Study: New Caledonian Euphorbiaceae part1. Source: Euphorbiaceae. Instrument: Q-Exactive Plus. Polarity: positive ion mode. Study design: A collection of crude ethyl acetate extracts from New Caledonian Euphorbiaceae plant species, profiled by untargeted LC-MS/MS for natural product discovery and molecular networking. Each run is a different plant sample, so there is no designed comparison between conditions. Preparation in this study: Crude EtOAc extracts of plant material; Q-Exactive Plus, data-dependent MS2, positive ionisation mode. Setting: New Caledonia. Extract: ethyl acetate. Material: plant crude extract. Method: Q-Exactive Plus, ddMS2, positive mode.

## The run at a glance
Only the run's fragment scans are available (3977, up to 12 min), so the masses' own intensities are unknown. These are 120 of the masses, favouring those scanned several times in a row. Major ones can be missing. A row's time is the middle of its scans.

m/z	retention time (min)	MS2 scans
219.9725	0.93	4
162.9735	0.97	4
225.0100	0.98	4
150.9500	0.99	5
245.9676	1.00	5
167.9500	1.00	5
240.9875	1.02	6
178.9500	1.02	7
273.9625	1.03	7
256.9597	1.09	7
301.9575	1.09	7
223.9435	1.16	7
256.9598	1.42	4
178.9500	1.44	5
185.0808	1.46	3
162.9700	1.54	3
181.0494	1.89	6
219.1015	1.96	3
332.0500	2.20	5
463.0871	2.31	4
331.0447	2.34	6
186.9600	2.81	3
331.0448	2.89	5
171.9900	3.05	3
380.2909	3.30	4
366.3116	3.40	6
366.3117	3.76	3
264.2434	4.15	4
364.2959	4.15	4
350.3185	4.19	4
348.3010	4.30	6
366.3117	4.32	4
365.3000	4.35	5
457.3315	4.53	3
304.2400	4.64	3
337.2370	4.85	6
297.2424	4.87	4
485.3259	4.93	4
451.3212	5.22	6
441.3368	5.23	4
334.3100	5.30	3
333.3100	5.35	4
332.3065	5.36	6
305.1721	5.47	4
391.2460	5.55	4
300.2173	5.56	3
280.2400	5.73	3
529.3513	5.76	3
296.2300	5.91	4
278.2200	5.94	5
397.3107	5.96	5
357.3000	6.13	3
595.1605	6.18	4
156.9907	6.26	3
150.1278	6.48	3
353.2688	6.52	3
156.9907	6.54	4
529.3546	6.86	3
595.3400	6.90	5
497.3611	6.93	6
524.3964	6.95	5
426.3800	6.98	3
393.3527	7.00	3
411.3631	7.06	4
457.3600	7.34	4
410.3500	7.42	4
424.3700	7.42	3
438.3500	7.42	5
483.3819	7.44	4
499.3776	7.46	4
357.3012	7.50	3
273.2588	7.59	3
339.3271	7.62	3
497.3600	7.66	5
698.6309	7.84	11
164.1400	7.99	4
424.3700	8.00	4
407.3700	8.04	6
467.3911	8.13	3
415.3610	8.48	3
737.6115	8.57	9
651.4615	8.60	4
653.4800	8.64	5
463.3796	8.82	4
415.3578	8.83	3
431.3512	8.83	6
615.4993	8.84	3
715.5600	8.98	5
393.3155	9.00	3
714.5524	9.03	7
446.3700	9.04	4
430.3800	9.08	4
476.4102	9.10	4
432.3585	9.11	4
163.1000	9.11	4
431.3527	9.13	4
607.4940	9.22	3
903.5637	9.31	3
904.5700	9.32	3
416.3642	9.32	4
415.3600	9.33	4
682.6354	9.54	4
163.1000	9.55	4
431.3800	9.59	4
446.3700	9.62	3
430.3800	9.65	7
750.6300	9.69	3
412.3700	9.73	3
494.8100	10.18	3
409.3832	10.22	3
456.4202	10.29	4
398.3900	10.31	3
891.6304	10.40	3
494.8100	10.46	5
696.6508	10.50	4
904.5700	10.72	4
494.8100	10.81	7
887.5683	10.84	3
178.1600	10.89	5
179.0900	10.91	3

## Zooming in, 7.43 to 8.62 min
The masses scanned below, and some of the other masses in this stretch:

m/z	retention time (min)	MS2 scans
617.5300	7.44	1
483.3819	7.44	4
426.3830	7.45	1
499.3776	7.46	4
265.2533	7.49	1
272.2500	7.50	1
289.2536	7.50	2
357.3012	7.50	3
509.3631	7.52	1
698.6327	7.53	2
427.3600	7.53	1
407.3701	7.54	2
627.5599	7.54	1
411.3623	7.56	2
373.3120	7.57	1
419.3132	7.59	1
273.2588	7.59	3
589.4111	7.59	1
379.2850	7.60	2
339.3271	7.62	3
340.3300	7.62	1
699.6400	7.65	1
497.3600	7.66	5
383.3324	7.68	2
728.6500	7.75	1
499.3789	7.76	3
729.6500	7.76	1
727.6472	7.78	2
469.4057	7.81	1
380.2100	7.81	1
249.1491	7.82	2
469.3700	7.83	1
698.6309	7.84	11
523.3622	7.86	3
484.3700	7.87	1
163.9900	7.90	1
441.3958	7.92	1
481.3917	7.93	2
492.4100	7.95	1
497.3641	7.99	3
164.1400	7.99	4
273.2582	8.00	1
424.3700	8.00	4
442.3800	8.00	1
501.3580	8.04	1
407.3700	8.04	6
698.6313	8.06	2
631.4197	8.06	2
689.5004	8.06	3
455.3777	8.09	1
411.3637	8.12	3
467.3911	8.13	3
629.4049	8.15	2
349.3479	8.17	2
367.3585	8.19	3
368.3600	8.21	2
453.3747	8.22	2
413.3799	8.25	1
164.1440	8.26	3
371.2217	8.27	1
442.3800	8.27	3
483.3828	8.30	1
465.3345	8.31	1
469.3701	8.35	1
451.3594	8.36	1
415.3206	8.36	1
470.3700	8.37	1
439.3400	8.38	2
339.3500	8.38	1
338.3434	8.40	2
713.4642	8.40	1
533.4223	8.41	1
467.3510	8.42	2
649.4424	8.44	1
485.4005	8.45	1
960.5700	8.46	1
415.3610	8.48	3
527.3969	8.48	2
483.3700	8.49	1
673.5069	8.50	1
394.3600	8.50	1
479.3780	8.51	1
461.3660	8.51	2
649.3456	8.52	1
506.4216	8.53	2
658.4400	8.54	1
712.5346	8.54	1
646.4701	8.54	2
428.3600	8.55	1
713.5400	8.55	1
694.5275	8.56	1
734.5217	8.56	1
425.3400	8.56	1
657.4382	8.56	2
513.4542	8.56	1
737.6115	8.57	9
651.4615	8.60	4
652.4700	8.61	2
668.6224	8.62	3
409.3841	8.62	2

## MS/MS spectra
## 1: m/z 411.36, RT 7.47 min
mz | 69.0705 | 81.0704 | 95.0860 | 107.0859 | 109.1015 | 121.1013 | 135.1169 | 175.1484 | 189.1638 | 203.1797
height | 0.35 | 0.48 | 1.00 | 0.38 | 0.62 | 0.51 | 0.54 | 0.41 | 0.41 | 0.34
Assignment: Fragments with one fitting formula: 109.1015 C8H13+, 107.0859 C8H11+, 95.0860 C7H11+, 81.0704 C6H9+, 69.0705 C5H9+.

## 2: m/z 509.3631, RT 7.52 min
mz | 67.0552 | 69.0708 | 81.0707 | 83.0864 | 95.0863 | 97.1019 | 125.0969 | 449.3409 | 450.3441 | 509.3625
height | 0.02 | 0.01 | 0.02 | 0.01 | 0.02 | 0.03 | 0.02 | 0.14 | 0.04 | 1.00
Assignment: Fragments with one fitting formula: 125.0969 C8H13O+, 97.1019 C7H13+, 95.0863 C7H11+.

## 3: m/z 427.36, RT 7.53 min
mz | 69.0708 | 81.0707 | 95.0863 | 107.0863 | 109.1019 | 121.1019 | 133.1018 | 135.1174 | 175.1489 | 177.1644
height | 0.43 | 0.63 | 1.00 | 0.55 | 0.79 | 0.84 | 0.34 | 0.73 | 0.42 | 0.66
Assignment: Fragments with one fitting formula: 109.1019 C8H13+, 107.0863 C8H11+, 95.0863 C7H11+, 81.0707 C6H9+.

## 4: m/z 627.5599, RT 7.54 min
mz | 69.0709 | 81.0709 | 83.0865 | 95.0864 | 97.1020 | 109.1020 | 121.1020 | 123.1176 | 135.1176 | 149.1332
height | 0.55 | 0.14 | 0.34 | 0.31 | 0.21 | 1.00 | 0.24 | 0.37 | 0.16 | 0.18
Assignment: Fragments with one fitting formula: 149.1332 C11H17+, 109.1020 C8H13+, 97.1020 C7H13+.

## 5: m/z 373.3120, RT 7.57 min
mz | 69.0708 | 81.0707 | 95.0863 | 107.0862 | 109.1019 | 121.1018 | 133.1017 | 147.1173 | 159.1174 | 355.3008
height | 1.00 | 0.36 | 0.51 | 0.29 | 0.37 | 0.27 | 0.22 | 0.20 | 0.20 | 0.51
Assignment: Fragments with one fitting formula: 159.1174 C12H15+, 109.1019 C8H13+, 107.0862 C8H11+, 95.0863 C7H11+, 81.0707 C6H9+.

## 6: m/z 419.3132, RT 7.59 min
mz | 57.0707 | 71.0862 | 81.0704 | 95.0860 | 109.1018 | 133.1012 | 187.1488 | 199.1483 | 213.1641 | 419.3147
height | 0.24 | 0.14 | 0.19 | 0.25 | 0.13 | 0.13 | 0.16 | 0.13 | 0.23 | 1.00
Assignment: Fragments with one fitting formula: 109.1018 C8H13+, 95.0860 C7H11+, 81.0704 C6H9+, 71.0862 C5H11+.

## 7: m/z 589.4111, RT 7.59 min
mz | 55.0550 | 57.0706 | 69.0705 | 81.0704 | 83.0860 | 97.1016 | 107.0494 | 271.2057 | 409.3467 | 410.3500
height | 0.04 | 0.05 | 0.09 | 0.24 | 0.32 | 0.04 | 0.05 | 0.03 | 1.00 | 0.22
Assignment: Fragments with one fitting formula: 83.0860 C6H11+, 81.0704 C6H9+, 69.0705 C5H9+.

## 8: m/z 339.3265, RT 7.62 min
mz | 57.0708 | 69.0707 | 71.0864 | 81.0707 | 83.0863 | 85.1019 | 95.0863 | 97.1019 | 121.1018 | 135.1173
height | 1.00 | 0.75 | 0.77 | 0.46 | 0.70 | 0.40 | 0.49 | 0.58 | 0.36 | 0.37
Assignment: Lipid FA 22:1 (C22H42O2, [M+H]+), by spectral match. Belongs to fatty acid.
Assigned peaks:
- 57.0708 C4H9+
- 69.0707 C5H9+
- 71.0864 C5H11+
- 81.0707 C6H9+
- 83.0863 C6H11+
- 85.1019 C6H13+
- 95.0863 C7H11+
- 97.1019 C7H13+

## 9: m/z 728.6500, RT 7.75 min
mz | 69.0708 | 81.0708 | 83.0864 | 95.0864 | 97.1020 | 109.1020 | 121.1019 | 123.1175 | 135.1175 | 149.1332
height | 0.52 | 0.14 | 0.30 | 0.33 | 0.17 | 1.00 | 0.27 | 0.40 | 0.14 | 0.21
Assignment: Fragments with one fitting formula: 149.1332 C11H17+, 109.1020 C8H13+, 97.1020 C7H13+, 95.0864 C7H11+.

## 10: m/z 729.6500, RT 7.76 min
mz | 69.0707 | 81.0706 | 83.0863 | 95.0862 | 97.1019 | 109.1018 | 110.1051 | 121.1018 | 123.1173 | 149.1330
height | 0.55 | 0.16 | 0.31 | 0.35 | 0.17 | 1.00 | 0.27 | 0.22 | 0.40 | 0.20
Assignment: Fragments with one fitting formula: 149.1330 C11H17+, 109.1018 C8H13+, 97.1019 C7H13+, 95.0862 C7H11+, 83.0863 C6H11+, 81.0706 C6H9+.

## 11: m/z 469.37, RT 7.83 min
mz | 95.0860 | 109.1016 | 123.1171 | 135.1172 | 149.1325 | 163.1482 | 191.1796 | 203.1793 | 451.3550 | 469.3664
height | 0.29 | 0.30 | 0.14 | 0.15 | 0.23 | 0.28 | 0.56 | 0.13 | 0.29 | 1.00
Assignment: [M+H]+ of C31H48O3. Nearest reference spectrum methyl betulonate, CC12CCC3(C(=O)OC)CCC(C(=C)C)C3C1CCC1C3(C)CCC(=O)C(C)(C)C3CCC12C; the fit is partial, so an isomer is as likely. Compound class: Lipids and lipid-like molecules / Prenol lipids.
Assigned peaks:
- 95.0860 C7H11+
- 109.1016 C8H13+
- 149.1325 C11H17+
- 163.1482 C12H19+
- 191.1796 C14H23+
- 203.1793 C15H23+
- 469.3664 C31H49O3+ (precursor)

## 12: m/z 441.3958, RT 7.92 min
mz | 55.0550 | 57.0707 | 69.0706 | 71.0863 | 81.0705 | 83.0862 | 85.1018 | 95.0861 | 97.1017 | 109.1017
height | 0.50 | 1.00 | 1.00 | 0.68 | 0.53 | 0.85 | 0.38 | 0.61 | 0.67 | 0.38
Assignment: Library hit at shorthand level: MG 24:1 | C27H52O4 | [M+H]+. Class: monoacylglycerol.
Assigned peaks:
- 55.0550 C4H7+
- 57.0707 C4H9+
- 69.0706 C5H9+
- 71.0863 C5H11+
- 81.0705 C6H9+
- 83.0862 C6H11+
- 85.1018 C6H13+
- 95.0861 C7H11+
- 97.1017 C7H13+
- 109.1017 C8H13+

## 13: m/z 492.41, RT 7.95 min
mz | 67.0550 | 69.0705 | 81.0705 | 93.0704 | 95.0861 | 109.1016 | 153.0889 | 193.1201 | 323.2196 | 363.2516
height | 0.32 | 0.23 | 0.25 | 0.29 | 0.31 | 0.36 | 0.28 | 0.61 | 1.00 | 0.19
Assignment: Fragments with one fitting formula: 109.1016 C8H13+, 95.0861 C7H11+, 93.0704 C7H9+, 81.0705 C6H9+, 69.0705 C5H9+, 67.0550 C5H7+.

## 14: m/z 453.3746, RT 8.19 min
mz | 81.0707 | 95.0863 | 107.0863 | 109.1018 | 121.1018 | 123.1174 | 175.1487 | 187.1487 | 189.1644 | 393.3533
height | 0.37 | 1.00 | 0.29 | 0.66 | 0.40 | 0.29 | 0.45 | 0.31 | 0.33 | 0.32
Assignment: [M+H-H2O]+, C31H50O3, COC(=O)C1(C)CCC2(C)CCC3(C)C(=CCC4C5(C)CCC(O)C(C)(C)C5CCC43C)C2C1, Katonic acid methyl ester [level 2]. Class: Prenol lipids.
Assigned peaks:
- 81.0707 C6H9+
- 95.0863 C7H11+
- 107.0863 C8H11+
- 109.1018 C8H13+
- 175.1487 C13H19+
- 187.1487 C14H19+
- 189.1644 C14H21+
- 393.3533 C29H45+ (C2H4O2 lost)

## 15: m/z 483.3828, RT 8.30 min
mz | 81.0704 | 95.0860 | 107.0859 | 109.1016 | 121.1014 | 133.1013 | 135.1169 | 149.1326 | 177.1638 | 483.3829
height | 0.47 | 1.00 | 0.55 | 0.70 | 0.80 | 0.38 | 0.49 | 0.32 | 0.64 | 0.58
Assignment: Level 2: C32H50O3 | [M+H]+ | C12(COC(C)=O)CCC(C(=C)C)C1C1CCC3C4(C)CCC(=O)C(C)(C)C4CCC3(C)C1(C)CC2. Class: Lipids and lipid-like molecules > Prenol lipids.
Assigned peaks:
- 81.0704 C6H9+
- 95.0860 C7H11+
- 107.0859 C8H11+
- 109.1016 C8H13+
- 149.1326 C11H17+
- 177.1638 C13H21+
- 483.3829 C32H51O3+ (precursor)

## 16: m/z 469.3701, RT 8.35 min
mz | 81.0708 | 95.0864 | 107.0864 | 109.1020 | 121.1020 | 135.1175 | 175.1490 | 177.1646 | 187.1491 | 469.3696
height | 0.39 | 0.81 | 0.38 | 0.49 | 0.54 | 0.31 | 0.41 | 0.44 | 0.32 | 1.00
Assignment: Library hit: methyl betulonate; C31H48O3; [M+H]+; C=C(C)C1CCC2(C(=O)OC)CCC3(C)C(CCC4C5(C)CCC(=O)C(C)(C)C5CCC43C)C12. Compound class: Lipids and lipid-like molecules / Prenol lipids.
Assigned peaks:
- 81.0708 C6H9+
- 95.0864 C7H11+
- 107.0864 C8H11+
- 109.1020 C8H13+
- 175.1490 C13H19+
- 177.1646 C13H21+
- 187.1491 C14H19+
- 469.3696 C31H49O3+ (precursor)

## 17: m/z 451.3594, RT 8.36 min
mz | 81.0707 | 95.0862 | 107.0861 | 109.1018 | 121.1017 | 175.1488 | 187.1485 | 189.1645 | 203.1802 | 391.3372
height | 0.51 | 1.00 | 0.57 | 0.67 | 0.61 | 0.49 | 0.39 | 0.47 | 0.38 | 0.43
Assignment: Appears at about the same time as scan 16, and the two masses fit one molecule, C31H48O3, as [M+H]+ there and [M+H-H2O]+ here. Level 2: methyl betulonate | C31H48O3 | [M+H-H2O]+ | C=C(C)C1CCC2(C(=O)OC)CCC3(C)C(CCC4C5(C)CCC(=O)C(C)(C)C5CCC43C)C12. (Lipids and lipid-like molecules > Prenol lipids).
Assigned peaks:
- 81.0707 C6H9+
- 95.0862 C7H11+
- 107.0861 C8H11+
- 109.1018 C8H13+
- 175.1488 C13H19+
- 187.1485 C14H19+
- 189.1645 C14H21+
- 203.1802 C15H23+
- 391.3372 C29H43+ (C2H4O2 lost)

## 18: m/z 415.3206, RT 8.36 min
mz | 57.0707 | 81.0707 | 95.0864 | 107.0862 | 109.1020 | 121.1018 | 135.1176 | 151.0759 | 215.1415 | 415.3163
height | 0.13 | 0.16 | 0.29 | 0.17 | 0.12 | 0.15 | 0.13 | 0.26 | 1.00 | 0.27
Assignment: Fragments with one fitting formula: 151.0759 C9H11O2+, 109.1020 C8H13+, 107.0862 C8H11+, 95.0864 C7H11+, 81.0707 C6H9+.

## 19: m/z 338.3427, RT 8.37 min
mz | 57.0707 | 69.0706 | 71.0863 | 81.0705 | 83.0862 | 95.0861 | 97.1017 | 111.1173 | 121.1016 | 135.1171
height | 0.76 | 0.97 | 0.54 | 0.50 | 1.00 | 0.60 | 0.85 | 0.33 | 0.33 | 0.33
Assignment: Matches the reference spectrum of FA 22:1 amide: C22H43NO, ion [M+H]+. The chain is known only by its carbons and double bonds. (fatty acid amide).
Assigned peaks:
- 57.0707 C4H9+
- 69.0706 C5H9+
- 71.0863 C5H11+
- 81.0705 C6H9+
- 83.0862 C6H11+
- 95.0861 C7H11+
- 97.1017 C7H13+
- 111.1173 C8H15+

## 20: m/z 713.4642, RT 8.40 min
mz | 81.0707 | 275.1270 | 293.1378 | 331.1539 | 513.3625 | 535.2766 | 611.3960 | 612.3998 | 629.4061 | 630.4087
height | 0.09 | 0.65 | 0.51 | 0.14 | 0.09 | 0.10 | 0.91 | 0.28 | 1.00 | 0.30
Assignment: Fragments with one fitting formula: 81.0707 C6H9+.

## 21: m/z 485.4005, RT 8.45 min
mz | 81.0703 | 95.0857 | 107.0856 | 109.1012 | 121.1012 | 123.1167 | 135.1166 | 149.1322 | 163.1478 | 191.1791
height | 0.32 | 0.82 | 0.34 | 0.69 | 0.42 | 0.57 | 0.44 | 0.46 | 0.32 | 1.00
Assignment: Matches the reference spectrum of 4,5,9,9,13,20,20-heptamethyl-24-oxahexacyclo[17.3.2.0<1,18>.0<4,17>.0<5,14>.0< 8,13>]tetracos-10-yl acetate. Formula C32H52O3, ion [M+H]+, structure CC(=O)OC1CCC2(C)C(CCC3(C)C2CCC2C4C5OCC4(CCC5(C)C)CCC23C)C1(C)C. Compound class: Lipids and lipid-like molecules > Prenol lipids.
Assigned peaks:
- 81.0703 C6H9+
- 95.0857 C7H11+
- 107.0856 C8H11+
- 109.1012 C8H13+
- 149.1322 C11H17+
- 163.1478 C12H19+
- 191.1791 C14H23+

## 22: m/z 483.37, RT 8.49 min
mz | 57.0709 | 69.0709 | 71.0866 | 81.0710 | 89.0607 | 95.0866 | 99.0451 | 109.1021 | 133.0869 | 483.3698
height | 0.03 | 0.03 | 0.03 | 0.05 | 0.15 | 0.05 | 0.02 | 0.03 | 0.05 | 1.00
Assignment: Fragments with one fitting formula: 109.1021 C8H13+.

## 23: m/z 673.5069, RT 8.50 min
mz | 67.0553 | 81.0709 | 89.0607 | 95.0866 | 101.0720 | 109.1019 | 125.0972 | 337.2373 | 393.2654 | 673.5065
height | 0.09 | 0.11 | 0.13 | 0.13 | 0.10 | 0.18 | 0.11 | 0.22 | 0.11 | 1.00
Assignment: Fragments with one fitting formula: 109.1019 C8H13+.

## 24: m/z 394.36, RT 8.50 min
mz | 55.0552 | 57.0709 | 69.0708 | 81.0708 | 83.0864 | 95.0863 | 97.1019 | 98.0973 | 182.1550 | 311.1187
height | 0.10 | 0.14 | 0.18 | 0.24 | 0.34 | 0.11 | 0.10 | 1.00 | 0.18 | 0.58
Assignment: Fragments with one fitting formula: 98.0973 C6H12N+, 97.1019 C7H13+, 95.0863 C7H11+.

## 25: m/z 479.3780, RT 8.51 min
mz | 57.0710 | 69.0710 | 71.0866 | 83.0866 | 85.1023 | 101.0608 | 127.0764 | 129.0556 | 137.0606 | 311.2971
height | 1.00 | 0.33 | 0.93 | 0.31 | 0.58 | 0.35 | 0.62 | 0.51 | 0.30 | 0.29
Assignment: Fragments with one fitting formula: 137.0606 C8H9O2+.

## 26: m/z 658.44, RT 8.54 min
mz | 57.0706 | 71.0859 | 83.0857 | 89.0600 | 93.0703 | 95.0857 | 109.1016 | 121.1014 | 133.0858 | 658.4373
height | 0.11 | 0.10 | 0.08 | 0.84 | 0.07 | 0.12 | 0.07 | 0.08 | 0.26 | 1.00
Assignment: Fragments with one fitting formula: 109.1016 C8H13+, 95.0857 C7H11+, 93.0703 C7H9+, 89.0600 C4H9O2+, 83.0857 C6H11+, 71.0859 C5H11+, 57.0706 C4H9+.

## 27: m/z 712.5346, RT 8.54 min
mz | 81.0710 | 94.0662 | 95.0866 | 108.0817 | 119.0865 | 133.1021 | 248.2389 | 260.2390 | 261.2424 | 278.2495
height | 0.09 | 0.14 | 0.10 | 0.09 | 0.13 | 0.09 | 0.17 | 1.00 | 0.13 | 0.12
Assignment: Fragments with one fitting formula: 108.0817 C7H10N+.

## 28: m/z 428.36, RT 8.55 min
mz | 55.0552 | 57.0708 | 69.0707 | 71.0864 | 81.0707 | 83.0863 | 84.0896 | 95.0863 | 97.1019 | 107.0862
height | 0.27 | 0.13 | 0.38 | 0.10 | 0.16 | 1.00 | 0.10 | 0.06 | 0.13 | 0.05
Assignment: Ion formula C29H47O2+; adduct and structure open. The selected precursor is its M+1 isotope peak.

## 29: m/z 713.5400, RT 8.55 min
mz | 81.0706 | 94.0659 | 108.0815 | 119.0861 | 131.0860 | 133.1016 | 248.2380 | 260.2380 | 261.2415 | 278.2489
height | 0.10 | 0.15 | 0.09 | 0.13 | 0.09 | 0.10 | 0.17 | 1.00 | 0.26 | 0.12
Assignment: A weak lead: HexCer 34:3;O3, C40H73NO9, [M+H]+. The selected precursor is its M+1 isotope peak.

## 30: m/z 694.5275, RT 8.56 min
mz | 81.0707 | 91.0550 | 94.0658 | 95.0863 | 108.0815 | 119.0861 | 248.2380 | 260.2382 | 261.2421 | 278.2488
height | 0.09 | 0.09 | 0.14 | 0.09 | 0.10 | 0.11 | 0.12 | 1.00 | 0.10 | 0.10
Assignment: Fragments with one fitting formula: 119.0861 C9H11+, 108.0815 C7H10N+, 95.0863 C7H11+, 94.0658 C6H8N+, 91.0550 C7H7+, 81.0707 C6H9+.

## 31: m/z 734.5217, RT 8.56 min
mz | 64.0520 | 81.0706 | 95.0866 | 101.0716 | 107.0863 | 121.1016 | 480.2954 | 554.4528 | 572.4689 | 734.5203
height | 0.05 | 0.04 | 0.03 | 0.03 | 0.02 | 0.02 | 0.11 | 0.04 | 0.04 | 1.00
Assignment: Fragments with one fitting formula: 107.0863 C8H11+, 101.0716 C4H9N2O+, 81.0706 C6H9+.

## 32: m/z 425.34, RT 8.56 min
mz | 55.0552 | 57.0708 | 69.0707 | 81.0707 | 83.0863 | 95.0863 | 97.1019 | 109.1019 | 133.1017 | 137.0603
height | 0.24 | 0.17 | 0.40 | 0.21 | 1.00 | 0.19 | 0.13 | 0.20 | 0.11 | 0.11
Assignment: Fragments with one fitting formula: 137.0603 C8H9O2+, 109.1019 C8H13+, 97.1019 C7H13+, 95.0863 C7H11+, 83.0863 C6H11+, 81.0707 C6H9+.

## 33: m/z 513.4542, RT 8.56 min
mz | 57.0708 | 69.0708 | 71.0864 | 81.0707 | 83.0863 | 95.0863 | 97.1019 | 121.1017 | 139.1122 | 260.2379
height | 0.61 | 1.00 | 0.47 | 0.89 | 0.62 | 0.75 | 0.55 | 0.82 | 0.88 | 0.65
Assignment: Fragments with one fitting formula: 139.1122 C9H15O+, 97.1019 C7H13+, 95.0863 C7H11+, 83.0863 C6H11+, 81.0707 C6H9+.

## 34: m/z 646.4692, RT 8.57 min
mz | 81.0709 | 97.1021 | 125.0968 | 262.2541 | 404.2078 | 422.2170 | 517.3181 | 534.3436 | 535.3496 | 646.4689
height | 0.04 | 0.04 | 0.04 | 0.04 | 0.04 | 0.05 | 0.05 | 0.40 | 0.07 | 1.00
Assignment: Fragments with one fitting formula: 125.0968 C8H13O+.

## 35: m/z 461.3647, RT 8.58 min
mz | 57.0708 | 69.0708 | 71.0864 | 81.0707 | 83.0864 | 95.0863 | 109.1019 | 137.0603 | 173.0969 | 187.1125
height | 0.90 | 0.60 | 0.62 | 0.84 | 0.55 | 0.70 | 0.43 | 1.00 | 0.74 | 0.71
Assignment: Fragments with one fitting formula: 137.0603 C8H9O2+, 109.1019 C8H13+, 95.0863 C7H11+.

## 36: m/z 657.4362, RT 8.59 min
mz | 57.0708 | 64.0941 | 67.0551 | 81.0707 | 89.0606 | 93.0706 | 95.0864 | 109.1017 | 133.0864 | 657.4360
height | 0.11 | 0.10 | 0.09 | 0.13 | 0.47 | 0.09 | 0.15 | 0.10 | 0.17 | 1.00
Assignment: Fragments with one fitting formula: 109.1017 C8H13+, 95.0864 C7H11+, 93.0706 C7H9+.

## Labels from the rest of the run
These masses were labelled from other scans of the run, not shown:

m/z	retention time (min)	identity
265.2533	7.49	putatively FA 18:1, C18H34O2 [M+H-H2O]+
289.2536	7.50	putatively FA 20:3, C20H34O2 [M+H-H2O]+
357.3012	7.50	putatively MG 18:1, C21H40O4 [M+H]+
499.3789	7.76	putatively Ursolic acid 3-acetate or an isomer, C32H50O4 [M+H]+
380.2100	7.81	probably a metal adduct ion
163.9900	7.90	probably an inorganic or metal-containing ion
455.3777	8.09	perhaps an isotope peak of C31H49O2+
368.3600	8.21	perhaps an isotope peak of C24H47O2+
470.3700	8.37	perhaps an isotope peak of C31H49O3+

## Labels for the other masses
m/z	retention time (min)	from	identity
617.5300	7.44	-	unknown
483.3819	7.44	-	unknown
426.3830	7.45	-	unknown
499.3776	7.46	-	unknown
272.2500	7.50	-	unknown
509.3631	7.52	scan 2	unknown
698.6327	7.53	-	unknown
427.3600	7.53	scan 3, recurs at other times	unknown (perhaps background, or a peak's tail)
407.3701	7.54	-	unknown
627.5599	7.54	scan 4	unknown
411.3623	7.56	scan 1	unknown
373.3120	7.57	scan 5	unknown
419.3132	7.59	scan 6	unknown
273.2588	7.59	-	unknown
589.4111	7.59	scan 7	unknown
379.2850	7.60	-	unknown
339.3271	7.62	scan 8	putatively FA 22:1, C22H42O2 [M+H]+
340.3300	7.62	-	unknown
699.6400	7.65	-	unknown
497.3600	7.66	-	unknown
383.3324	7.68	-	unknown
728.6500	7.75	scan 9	unknown
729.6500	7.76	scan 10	unknown
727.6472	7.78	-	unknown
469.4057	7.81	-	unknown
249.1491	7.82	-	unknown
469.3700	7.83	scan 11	tentatively methyl betulonate or an isomer, C31H48O3 [M+H]+
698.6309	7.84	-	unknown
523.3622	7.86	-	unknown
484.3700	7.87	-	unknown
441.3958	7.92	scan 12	putatively MG 24:1, C27H52O4 [M+H]+
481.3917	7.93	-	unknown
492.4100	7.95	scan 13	unknown
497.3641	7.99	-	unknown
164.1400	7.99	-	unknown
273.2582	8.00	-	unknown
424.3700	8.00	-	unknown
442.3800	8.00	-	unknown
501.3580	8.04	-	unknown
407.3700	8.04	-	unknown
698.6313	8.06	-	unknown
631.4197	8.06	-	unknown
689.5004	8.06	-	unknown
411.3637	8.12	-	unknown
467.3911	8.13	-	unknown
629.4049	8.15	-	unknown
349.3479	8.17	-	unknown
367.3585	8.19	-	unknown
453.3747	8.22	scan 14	putatively Katonic acid methyl ester, C31H50O3 [M+H-H2O]+
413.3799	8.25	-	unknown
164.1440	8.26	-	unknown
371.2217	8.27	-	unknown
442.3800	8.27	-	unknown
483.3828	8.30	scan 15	putatively C=C(C)C1CCC2(COC(C)=O)CCC3(C)C(CCC4C5(C)CCC(=O)C(C)(C)C5CCC43C)C12, C32H50O3 [M+H]+
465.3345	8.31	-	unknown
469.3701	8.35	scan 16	putatively methyl betulonate, C31H48O3 [M+H]+
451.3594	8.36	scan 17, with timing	probably [M+H-H2O]+ of the molecule that gives 469.3701 (putatively methyl betulonate)
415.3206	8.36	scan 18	unknown
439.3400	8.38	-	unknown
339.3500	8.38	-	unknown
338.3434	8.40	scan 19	putatively FA 22:1 amide, C22H43NO [M+H]+, usually a lab contaminant
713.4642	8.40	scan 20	unknown
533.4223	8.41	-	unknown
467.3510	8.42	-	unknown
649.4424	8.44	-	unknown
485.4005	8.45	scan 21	putatively 4,5,9,9,13,20,20-heptamethyl-24-oxahexacyclo[17.3.2.0<1,18>.0<4,17>.0<5,14>.0< 8,13>]tetracos-10-yl acetate, C32H52O3 [M+H]+
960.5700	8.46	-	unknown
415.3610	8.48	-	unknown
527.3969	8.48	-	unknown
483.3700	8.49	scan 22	unknown
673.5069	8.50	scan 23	unknown
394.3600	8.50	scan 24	unknown
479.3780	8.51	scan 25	unknown
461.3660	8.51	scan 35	unknown
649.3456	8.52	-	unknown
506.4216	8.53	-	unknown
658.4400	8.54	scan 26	unknown
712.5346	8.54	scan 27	unknown
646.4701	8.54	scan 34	unknown
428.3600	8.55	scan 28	perhaps an isotope peak of C29H47O2+
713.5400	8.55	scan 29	perhaps an isotope peak of C40H74NO9+
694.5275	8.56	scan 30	unknown
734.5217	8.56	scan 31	unknown
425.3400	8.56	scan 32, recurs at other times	unknown (perhaps background, or a peak's tail)
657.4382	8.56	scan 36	unknown
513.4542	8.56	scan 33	unknown
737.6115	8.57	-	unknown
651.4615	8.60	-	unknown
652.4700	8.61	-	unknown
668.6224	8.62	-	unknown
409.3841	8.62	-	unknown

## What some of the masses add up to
- At 8.35 min, 2 masses probably come from one molecule, putatively methyl betulonate (C31H48O3): 469.3701 [M+H]+ and 451.3594 [M+H-H2O]+.